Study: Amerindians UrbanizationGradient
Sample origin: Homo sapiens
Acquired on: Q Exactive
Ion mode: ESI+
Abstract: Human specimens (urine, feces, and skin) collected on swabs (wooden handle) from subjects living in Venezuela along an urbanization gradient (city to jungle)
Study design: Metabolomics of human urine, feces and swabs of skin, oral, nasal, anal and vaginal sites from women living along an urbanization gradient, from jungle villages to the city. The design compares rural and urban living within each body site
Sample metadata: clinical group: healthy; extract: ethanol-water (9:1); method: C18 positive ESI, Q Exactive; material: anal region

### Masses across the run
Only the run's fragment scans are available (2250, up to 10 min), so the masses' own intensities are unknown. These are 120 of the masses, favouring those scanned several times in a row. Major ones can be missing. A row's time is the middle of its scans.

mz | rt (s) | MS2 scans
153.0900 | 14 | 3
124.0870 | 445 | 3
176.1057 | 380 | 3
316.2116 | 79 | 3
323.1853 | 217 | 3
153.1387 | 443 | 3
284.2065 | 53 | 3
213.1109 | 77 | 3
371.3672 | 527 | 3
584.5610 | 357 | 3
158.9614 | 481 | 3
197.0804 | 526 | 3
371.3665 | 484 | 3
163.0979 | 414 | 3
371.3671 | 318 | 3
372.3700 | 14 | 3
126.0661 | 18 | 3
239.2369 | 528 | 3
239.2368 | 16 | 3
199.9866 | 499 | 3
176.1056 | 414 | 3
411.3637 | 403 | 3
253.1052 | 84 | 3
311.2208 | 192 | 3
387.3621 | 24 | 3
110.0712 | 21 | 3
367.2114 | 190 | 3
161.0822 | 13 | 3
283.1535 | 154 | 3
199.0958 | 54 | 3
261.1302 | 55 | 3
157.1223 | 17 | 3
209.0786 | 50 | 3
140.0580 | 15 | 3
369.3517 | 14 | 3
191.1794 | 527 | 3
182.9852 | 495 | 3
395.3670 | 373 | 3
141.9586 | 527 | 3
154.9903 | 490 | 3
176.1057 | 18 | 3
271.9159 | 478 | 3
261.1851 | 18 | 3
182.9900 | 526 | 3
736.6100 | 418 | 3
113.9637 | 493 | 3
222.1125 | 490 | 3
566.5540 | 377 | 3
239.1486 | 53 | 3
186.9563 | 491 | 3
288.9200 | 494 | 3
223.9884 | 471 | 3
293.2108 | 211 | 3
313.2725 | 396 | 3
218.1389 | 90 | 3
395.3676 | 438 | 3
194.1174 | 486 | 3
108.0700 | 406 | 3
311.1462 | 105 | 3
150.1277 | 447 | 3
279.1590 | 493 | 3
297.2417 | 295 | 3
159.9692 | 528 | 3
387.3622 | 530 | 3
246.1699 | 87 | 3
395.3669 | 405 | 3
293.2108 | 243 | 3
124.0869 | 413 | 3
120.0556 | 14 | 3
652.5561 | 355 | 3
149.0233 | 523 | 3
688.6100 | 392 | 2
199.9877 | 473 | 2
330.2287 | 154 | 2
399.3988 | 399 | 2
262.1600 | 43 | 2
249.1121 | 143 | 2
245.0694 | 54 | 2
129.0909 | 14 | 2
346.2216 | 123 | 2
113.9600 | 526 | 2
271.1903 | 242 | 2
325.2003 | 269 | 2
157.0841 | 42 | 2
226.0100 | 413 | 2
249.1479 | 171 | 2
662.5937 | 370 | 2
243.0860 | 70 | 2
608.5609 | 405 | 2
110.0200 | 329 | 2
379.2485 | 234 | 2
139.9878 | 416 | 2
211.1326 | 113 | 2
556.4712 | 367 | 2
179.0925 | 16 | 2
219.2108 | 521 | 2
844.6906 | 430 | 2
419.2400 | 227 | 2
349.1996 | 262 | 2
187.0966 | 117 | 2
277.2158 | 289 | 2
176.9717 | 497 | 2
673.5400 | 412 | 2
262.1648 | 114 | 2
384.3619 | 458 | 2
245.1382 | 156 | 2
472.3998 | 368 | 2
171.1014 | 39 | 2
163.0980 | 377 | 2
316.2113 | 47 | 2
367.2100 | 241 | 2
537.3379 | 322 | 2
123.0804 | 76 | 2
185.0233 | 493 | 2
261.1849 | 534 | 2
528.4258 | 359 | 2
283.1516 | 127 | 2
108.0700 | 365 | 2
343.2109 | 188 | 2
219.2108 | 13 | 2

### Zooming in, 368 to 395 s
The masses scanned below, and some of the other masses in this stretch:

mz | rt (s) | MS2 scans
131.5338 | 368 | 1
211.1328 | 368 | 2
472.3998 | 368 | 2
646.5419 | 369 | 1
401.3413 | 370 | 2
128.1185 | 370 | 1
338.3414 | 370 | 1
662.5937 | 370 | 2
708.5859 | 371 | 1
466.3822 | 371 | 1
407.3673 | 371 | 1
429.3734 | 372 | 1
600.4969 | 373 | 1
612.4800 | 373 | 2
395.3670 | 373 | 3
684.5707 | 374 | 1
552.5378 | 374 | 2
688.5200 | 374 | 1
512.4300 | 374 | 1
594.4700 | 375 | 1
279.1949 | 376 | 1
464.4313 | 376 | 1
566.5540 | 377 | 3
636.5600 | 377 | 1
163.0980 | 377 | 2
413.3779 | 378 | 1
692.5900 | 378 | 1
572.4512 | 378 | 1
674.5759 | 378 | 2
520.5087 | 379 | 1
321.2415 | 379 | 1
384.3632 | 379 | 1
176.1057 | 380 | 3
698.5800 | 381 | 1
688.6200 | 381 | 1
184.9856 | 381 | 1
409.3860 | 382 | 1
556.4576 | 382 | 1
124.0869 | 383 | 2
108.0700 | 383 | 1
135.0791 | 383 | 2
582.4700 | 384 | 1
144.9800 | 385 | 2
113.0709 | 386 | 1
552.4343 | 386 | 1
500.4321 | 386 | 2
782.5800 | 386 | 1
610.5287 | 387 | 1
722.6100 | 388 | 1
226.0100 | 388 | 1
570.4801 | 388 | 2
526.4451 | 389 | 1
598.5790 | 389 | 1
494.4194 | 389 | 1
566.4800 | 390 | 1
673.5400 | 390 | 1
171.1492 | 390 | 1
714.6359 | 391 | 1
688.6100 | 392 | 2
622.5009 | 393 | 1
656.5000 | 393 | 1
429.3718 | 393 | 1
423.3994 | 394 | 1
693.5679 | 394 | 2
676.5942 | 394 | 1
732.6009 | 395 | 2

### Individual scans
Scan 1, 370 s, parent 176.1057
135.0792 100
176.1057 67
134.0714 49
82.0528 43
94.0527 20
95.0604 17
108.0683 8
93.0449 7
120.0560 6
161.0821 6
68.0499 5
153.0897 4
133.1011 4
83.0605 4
Tentative composition C11H14NO+. The call may need more than this one scan.

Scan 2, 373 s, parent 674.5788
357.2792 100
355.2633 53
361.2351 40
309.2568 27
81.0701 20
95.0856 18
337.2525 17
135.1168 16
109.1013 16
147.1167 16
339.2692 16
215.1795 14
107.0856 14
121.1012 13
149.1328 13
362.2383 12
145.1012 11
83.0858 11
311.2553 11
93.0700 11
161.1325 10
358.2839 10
Low-mass fragments fit 161.1325 C12H17+, 149.1328 C11H17+, 147.1167 C11H15+, 145.1012 C11H13+, 135.1168 C10H15+, 109.1013 C8H13+, 107.0856 C8H11+, 95.0856 C7H11+, 93.0700 C7H9+, 83.0858 C6H11+, 81.0701 C6H9+.

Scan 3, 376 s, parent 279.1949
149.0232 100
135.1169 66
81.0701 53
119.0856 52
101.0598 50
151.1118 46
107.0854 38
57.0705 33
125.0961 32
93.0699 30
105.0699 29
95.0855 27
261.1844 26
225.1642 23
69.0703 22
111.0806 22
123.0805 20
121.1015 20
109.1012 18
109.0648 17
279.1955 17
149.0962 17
Composition C17H27O3+; not identified further.
Peak formulas, by exact mass:
57.0705 = C4H9+
69.0703 = C5H9+
81.0701 = C6H9+
93.0699 = C7H9+
95.0855 = C7H11+
101.0598 = C5H9O2+
105.0699 = C8H9+
107.0854 = C8H11+
109.0648 = C7H9O+
109.1012 = C8H13+
111.0806 = C7H11O+
119.0856 = C9H11+
135.1169 = C10H15+
149.0962 = C10H13O+
151.1118 = C10H15O+
225.1642 = C17H21+ loss of 3 H2O
261.1844 = C17H25O2+ loss of H2O
279.1955 = precursor

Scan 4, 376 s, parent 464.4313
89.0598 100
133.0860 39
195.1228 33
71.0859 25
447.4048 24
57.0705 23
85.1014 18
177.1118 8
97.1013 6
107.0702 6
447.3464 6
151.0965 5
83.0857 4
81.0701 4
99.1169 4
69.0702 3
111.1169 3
Tentatively 2-[2-[2-(2-octadecoxyethoxy)ethoxy]ethoxy]ethanol, CCCCCCCCCCCCCCCCCCOCCOCCOCCOCCO or a related isomer (C26H54O5, [M+NH4]+). Likely class: Organooxygen compounds.
Peak formulas, by exact mass:
57.0705 = C4H9+
71.0859 = C5H11+
83.0857 = C6H11+
85.1014 = C6H13+
97.1013 = C7H13+
107.0702 = C4H11O3+
151.0965 = C6H15O4+
195.1228 = C8H19O5+
447.4048 = C26H55O5+ loss of NH3

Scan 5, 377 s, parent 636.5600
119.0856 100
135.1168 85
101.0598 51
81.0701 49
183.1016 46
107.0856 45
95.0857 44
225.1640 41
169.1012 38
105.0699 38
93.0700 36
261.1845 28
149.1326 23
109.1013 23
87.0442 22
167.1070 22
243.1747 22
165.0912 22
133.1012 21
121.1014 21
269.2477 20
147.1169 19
Tentative formulas, best first: C39H74NO5+, score 0.31. Low-mass fragments fit 169.1012 C13H13+, 149.1326 C11H17+, 147.1169 C11H15+, 135.1168 C10H15+, 119.0856 C9H11+, 109.1013 C8H13+, 107.0856 C8H11+, 105.0699 C8H9+, 95.0857 C7H11+, 93.0700 C7H9+, 87.0442 C4H7O2+, 81.0701 C6H9+.

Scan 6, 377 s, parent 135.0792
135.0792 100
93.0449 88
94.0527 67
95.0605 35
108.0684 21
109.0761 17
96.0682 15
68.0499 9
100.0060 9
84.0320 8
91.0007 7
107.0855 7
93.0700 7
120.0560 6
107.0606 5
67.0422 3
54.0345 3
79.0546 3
Losses from the precursor: HCN to 108.0684. Low-mass fragments fit 107.0855 C8H11+, 107.0606 C6H7N2+, 95.0605 C5H7N2+, 93.0700 C7H9+, 93.0449 C5H5N2+, 68.0499 C4H6N+.

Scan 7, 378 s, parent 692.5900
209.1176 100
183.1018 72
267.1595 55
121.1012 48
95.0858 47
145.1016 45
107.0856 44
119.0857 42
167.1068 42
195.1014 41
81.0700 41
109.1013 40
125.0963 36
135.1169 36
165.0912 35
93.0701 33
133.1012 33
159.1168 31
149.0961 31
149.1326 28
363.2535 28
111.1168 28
Low-mass fragments fit 159.1168 C12H15+, 149.1326 C11H17+, 145.1016 C11H13+, 135.1169 C10H15+, 119.0857 C9H11+, 111.1168 C8H15+, 109.1013 C8H13+, 107.0856 C8H11+, 95.0858 C7H11+, 93.0701 C7H9+, 81.0700 C6H9+.

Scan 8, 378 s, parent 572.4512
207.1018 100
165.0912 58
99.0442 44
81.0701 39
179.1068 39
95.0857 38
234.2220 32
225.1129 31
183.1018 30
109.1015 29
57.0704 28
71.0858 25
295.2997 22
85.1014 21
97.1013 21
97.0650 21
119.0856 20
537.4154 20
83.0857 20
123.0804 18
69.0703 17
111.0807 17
Tentative composition C32H62NO7+.
Peak formulas, by exact mass:
57.0704 = C4H9+
69.0703 = C5H9+
71.0858 = C5H11+
81.0701 = C6H9+
83.0857 = C6H11+
85.1014 = C6H13+
95.0857 = C7H11+
97.0650 = C6H9O+
97.1013 = C7H13+
99.0442 = C5H7O2+
109.1015 = C8H13+
111.0807 = C7H11O+
119.0856 = C9H11+
165.0912 = C10H13O2+
179.1068 = C11H15O2+
183.1018 = C10H15O3+
207.1018 = C12H15O3+
225.1129 = C12H17O4+
234.2220 = C16H28N+
295.2997 = C20H39O+
537.4154 = C32H57O6+ loss of H2O + NH3

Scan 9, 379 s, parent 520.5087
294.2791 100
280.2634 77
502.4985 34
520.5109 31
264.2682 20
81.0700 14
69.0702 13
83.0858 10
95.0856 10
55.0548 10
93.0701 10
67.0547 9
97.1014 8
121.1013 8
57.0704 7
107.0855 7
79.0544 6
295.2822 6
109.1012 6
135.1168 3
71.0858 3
Tentative composition C34H66NO2+.
Peak formulas, by exact mass:
55.0548 = C4H7+
57.0704 = C4H9+
67.0547 = C5H7+
69.0702 = C5H9+
79.0544 = C6H7+
81.0700 = C6H9+
83.0858 = C6H11+
93.0701 = C7H9+
95.0856 = C7H11+
97.1014 = C7H13+
107.0855 = C8H11+
109.1012 = C8H13+
264.2682 = C18H34N+
280.2634 = C18H34NO+
294.2791 = C19H36NO+
502.4985 = C34H64NO+ loss of H2O
520.5109 = precursor

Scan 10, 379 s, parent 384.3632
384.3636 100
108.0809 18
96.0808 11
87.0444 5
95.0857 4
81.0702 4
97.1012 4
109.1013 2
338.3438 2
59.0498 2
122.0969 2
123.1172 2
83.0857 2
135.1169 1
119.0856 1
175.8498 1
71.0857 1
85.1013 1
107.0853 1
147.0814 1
Ion C27H46N+, likely [M+H]+ of C27H45N; structure open. Likely class: Steroids and steroid derivatives.
Peak formulas, by exact mass:
71.0857 = C5H11+
81.0702 = C6H9+
83.0857 = C6H11+
85.1013 = C6H13+
95.0857 = C7H11+
96.0808 = C6H10N+
97.1012 = C7H13+
107.0853 = C8H11+
108.0809 = C7H10N+
109.1013 = C8H13+
119.0856 = C9H11+
122.0969 = C8H12N+
123.1172 = C9H15+
135.1169 = C10H15+
384.3636 = precursor
Chance of each structure for C27H45N [M+H]+:
CC(C)CCCC(C)C1CCC2C3CCC4=CC(=N)CCC4(C)C3CCC12C (in silico) (0.17)
not listed (0.83)

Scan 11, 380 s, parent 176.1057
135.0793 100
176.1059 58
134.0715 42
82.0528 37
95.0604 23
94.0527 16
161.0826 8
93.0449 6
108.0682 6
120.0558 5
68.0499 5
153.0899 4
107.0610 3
Tentative composition C11H14NO+. The call may need more than this one scan.

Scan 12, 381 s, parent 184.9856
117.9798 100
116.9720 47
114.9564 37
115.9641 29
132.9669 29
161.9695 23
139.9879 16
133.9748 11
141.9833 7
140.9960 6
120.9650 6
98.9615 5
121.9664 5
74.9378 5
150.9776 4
Likely inorganic or metal-containing ion.

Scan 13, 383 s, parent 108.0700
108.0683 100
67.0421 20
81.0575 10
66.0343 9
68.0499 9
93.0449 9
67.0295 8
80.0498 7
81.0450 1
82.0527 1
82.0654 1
Low-mass fragments fit 93.0449 C5H5N2+, 81.0450 C4H5N2+, 80.0498 C5H6N+, 68.0499 C4H6N+, 67.0295 C3H3N2+, 66.0343 C4H4N+.

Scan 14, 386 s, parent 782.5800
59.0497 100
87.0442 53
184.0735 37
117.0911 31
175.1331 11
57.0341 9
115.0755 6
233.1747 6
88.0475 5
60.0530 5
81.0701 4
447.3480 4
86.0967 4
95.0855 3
Low-mass fragments fit 87.0442 C4H7O2+, 59.0497 C3H7O+, 57.0341 C3H5O+.

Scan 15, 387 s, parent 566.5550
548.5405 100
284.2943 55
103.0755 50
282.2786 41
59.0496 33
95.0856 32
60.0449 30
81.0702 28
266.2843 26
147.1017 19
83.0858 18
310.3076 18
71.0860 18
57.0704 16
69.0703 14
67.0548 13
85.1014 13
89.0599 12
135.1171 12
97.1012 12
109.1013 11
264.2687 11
Low-mass fragments fit 135.1171 C10H15+, 109.1013 C8H13+, 97.1012 C7H13+, 95.0856 C7H11+, 89.0599 C4H9O2+, 85.1014 C6H13+, 83.0858 C6H11+, 81.0702 C6H9+, 71.0860 C5H11+, 69.0703 C5H9+, 67.0548 C5H7+, 60.0449 C2H6NO+, 59.0496 C3H7O+, 57.0704 C4H9+.

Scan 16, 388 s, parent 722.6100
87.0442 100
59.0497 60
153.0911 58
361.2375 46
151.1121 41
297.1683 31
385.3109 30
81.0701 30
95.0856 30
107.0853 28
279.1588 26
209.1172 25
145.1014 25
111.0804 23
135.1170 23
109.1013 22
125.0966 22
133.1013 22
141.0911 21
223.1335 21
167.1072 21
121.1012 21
Tentative formulas, best first: C47H80NO4+, score 0.33. Low-mass fragments fit 145.1014 C11H13+, 135.1170 C10H15+, 109.1013 C8H13+, 107.0853 C8H11+, 95.0856 C7H11+, 87.0442 C4H7O2+, 81.0701 C6H9+, 59.0497 C3H7O+.

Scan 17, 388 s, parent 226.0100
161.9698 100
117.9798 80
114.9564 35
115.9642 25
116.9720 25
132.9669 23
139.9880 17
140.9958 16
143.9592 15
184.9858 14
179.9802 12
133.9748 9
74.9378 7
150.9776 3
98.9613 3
Likely inorganic or metal-containing ion.

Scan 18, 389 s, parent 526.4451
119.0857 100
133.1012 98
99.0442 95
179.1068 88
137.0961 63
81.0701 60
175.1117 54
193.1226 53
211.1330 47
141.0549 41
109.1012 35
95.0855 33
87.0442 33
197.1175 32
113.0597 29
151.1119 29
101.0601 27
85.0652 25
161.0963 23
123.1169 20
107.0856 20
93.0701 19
Tentative composition C31H60NO5+.
Peak formulas, by exact mass:
81.0701 = C6H9+
85.0652 = C5H9O+
87.0442 = C4H7O2+
93.0701 = C7H9+
95.0855 = C7H11+
99.0442 = C5H7O2+
101.0601 = C5H9O2+
107.0856 = C8H11+
109.1012 = C8H13+
113.0597 = C6H9O2+
119.0857 = C9H11+
123.1169 = C9H15+
137.0961 = C9H13O+
141.0549 = C7H9O3+
151.1119 = C10H15O+
161.0963 = C11H13O+
175.1117 = C12H15O+
179.1068 = C11H15O2+
193.1226 = C12H17O2+
197.1175 = C11H17O3+
211.1330 = C12H19O3+

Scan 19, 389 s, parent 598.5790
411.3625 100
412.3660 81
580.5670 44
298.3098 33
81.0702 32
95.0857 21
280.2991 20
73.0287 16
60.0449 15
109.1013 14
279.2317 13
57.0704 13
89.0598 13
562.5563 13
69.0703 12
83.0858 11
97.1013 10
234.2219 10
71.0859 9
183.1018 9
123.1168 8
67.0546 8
Tentative composition C37H76NO4+. A better scan would help confirm this.
Peak formulas, by exact mass:
57.0704 = C4H9+
60.0449 = C2H6NO+
67.0546 = C5H7+
69.0703 = C5H9+
71.0859 = C5H11+
73.0287 = C3H5O2+
81.0702 = C6H9+
83.0858 = C6H11+
95.0857 = C7H11+
97.1013 = C7H13+
109.1013 = C8H13+
123.1168 = C9H15+
183.1018 = C10H15O3+
234.2219 = C16H28N+
279.2317 = C18H31O2+
280.2991 = C19H38N+
298.3098 = C19H40NO+
562.5563 = C37H72NO2+ loss of 2 H2O
580.5670 = C37H74NO3+ loss of H2O

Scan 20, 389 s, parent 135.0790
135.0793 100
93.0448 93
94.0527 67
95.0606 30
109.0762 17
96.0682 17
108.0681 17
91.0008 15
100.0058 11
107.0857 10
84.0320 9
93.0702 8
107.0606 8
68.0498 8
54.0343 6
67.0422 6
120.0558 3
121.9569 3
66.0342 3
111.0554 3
Losses from the precursor: HCN to 108.0681. Low-mass fragments fit 107.0857 C8H11+, 107.0606 C6H7N2+, 95.0606 C5H7N2+, 93.0702 C7H9+, 93.0448 C5H5N2+, 68.0498 C4H6N+.

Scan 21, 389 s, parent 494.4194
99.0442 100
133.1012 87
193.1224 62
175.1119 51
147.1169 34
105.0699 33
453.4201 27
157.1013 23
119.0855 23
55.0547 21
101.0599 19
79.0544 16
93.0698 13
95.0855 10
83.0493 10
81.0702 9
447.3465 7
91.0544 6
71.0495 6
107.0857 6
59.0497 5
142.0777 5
Tentative composition C30H56NO4+.
Peak formulas, by exact mass:
55.0547 = C4H7+
59.0497 = C3H7O+
71.0495 = C4H7O+
79.0544 = C6H7+
81.0702 = C6H9+
83.0493 = C5H7O+
91.0544 = C7H7+
93.0698 = C7H9+
95.0855 = C7H11+
99.0442 = C5H7O2+
101.0599 = C5H9O2+
105.0699 = C8H9+
107.0857 = C8H11+
119.0855 = C9H11+
147.1169 = C11H15+
157.1013 = C12H13+
175.1119 = C12H15O+
193.1224 = C12H17O2+

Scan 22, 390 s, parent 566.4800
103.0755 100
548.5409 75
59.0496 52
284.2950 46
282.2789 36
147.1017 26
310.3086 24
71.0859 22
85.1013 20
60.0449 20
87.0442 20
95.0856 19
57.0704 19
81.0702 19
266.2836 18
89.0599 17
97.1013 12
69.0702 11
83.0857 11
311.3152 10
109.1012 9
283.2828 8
Low-mass fragments fit 109.1012 C8H13+, 97.1013 C7H13+, 95.0856 C7H11+, 89.0599 C4H9O2+, 87.0442 C4H7O2+, 85.1013 C6H13+, 83.0857 C6H11+, 81.0702 C6H9+, 71.0859 C5H11+, 69.0702 C5H9+, 60.0449 C2H6NO+, 59.0496 C3H7O+, 57.0704 C4H9+. Often a marker: 89.0599 (polyethylene glycol unit); isomers are possible.

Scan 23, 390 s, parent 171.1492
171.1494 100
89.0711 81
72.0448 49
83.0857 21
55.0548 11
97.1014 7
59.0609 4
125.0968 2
Ion C9H19N2O+, likely [M+H]+ of C9H18N2O; structure open.
Peak formulas, by exact mass:
55.0548 = C4H7+
59.0609 = C2H7N2+
72.0448 = C3H6NO+ loss of C6H13N
83.0857 = C6H11+ loss of C3H8N2O
89.0711 = C3H9N2O+ loss of C6H10
97.1014 = C7H13+ loss of C2H6N2O
171.1494 = precursor
Chance of each structure for C9H18N2O [M+H]+:
3-Cyclohexyl-1,1-dimethylurea, CN(C)C(=O)NC1CCCCC1 (0.28)
not listed (0.72)

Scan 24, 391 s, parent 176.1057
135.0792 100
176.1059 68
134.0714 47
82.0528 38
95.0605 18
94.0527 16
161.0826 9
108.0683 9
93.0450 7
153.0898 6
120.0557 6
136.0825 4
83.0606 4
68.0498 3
Tentative composition C11H14NO+. The call may need more than this one scan.

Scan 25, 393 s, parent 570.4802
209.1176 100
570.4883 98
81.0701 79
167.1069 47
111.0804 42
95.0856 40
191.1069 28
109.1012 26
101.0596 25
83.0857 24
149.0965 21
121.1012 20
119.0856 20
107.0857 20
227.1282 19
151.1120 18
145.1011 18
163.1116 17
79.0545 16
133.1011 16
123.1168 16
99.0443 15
Low-mass fragments fit 145.1011 C11H13+, 123.1168 C9H15+, 119.0856 C9H11+, 109.1012 C8H13+, 107.0857 C8H11+, 95.0856 C7H11+, 83.0857 C6H11+, 81.0701 C6H9+, 79.0545 C6H7+.

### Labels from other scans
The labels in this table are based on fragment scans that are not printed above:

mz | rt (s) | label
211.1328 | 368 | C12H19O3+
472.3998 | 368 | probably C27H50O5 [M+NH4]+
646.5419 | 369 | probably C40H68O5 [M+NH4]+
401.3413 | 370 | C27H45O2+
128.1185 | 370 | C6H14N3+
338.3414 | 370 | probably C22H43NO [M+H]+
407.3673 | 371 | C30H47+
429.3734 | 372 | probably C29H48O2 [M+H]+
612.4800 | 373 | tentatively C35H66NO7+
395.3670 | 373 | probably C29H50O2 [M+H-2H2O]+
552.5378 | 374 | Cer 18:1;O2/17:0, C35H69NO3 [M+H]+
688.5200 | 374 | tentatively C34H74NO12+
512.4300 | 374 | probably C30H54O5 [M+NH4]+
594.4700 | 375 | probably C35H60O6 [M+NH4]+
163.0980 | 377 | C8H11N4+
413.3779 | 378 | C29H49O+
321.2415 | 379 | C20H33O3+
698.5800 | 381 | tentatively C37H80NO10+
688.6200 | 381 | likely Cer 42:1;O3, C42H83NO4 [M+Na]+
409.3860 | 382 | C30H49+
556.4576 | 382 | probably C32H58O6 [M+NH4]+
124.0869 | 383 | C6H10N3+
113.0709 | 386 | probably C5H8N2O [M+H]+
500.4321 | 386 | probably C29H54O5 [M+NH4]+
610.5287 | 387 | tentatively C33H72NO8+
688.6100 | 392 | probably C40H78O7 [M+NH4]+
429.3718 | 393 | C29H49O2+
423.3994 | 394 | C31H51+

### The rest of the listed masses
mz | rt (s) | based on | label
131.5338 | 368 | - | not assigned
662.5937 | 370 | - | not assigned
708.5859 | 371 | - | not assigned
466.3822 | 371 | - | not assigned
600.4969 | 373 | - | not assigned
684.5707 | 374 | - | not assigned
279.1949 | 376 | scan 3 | C17H27O3+
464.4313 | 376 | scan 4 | tentatively 2-[2-[2-(2-octadecoxyethoxy)ethoxy]ethoxy]ethanol or an isomer, C26H54O5 [M+NH4]+, usually a lab contaminant
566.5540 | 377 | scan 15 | not assigned
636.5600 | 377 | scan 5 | not assigned
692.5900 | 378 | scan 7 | not assigned
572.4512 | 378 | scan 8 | tentatively C32H62NO7+
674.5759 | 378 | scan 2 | not assigned
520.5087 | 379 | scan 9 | tentatively C34H66NO2+
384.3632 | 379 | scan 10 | probably C27H45N [M+H]+
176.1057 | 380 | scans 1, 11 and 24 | tentatively C11H14NO+
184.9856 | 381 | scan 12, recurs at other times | probably an inorganic or metal-containing ion (perhaps background, or a peak's tail)
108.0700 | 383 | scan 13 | not assigned
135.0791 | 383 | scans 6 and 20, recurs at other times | not assigned (perhaps background, or a peak's tail)
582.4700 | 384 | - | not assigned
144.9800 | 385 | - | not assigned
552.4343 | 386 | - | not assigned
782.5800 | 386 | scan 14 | not assigned
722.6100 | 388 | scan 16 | not assigned
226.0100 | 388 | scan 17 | probably an inorganic or metal-containing ion
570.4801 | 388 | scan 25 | not assigned
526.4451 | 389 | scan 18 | tentatively C31H60NO5+
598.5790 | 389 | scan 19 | tentatively C37H76NO4+
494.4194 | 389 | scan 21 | tentatively C30H56NO4+
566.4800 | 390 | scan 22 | not assigned
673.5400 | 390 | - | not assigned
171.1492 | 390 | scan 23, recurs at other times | probably C9H18N2O [M+H]+ (perhaps background, or a peak's tail)
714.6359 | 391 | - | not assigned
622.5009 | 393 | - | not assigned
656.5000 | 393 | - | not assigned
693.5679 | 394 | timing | probably [M+Na]+ of the molecule that gives 688.6100 (C40H78O7)
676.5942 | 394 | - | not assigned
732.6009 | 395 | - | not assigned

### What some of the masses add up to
- At 392 s, 2 masses probably come from one molecule, C40H78O7: 688.6100 [M+NH4]+ and 693.5679 [M+Na]+.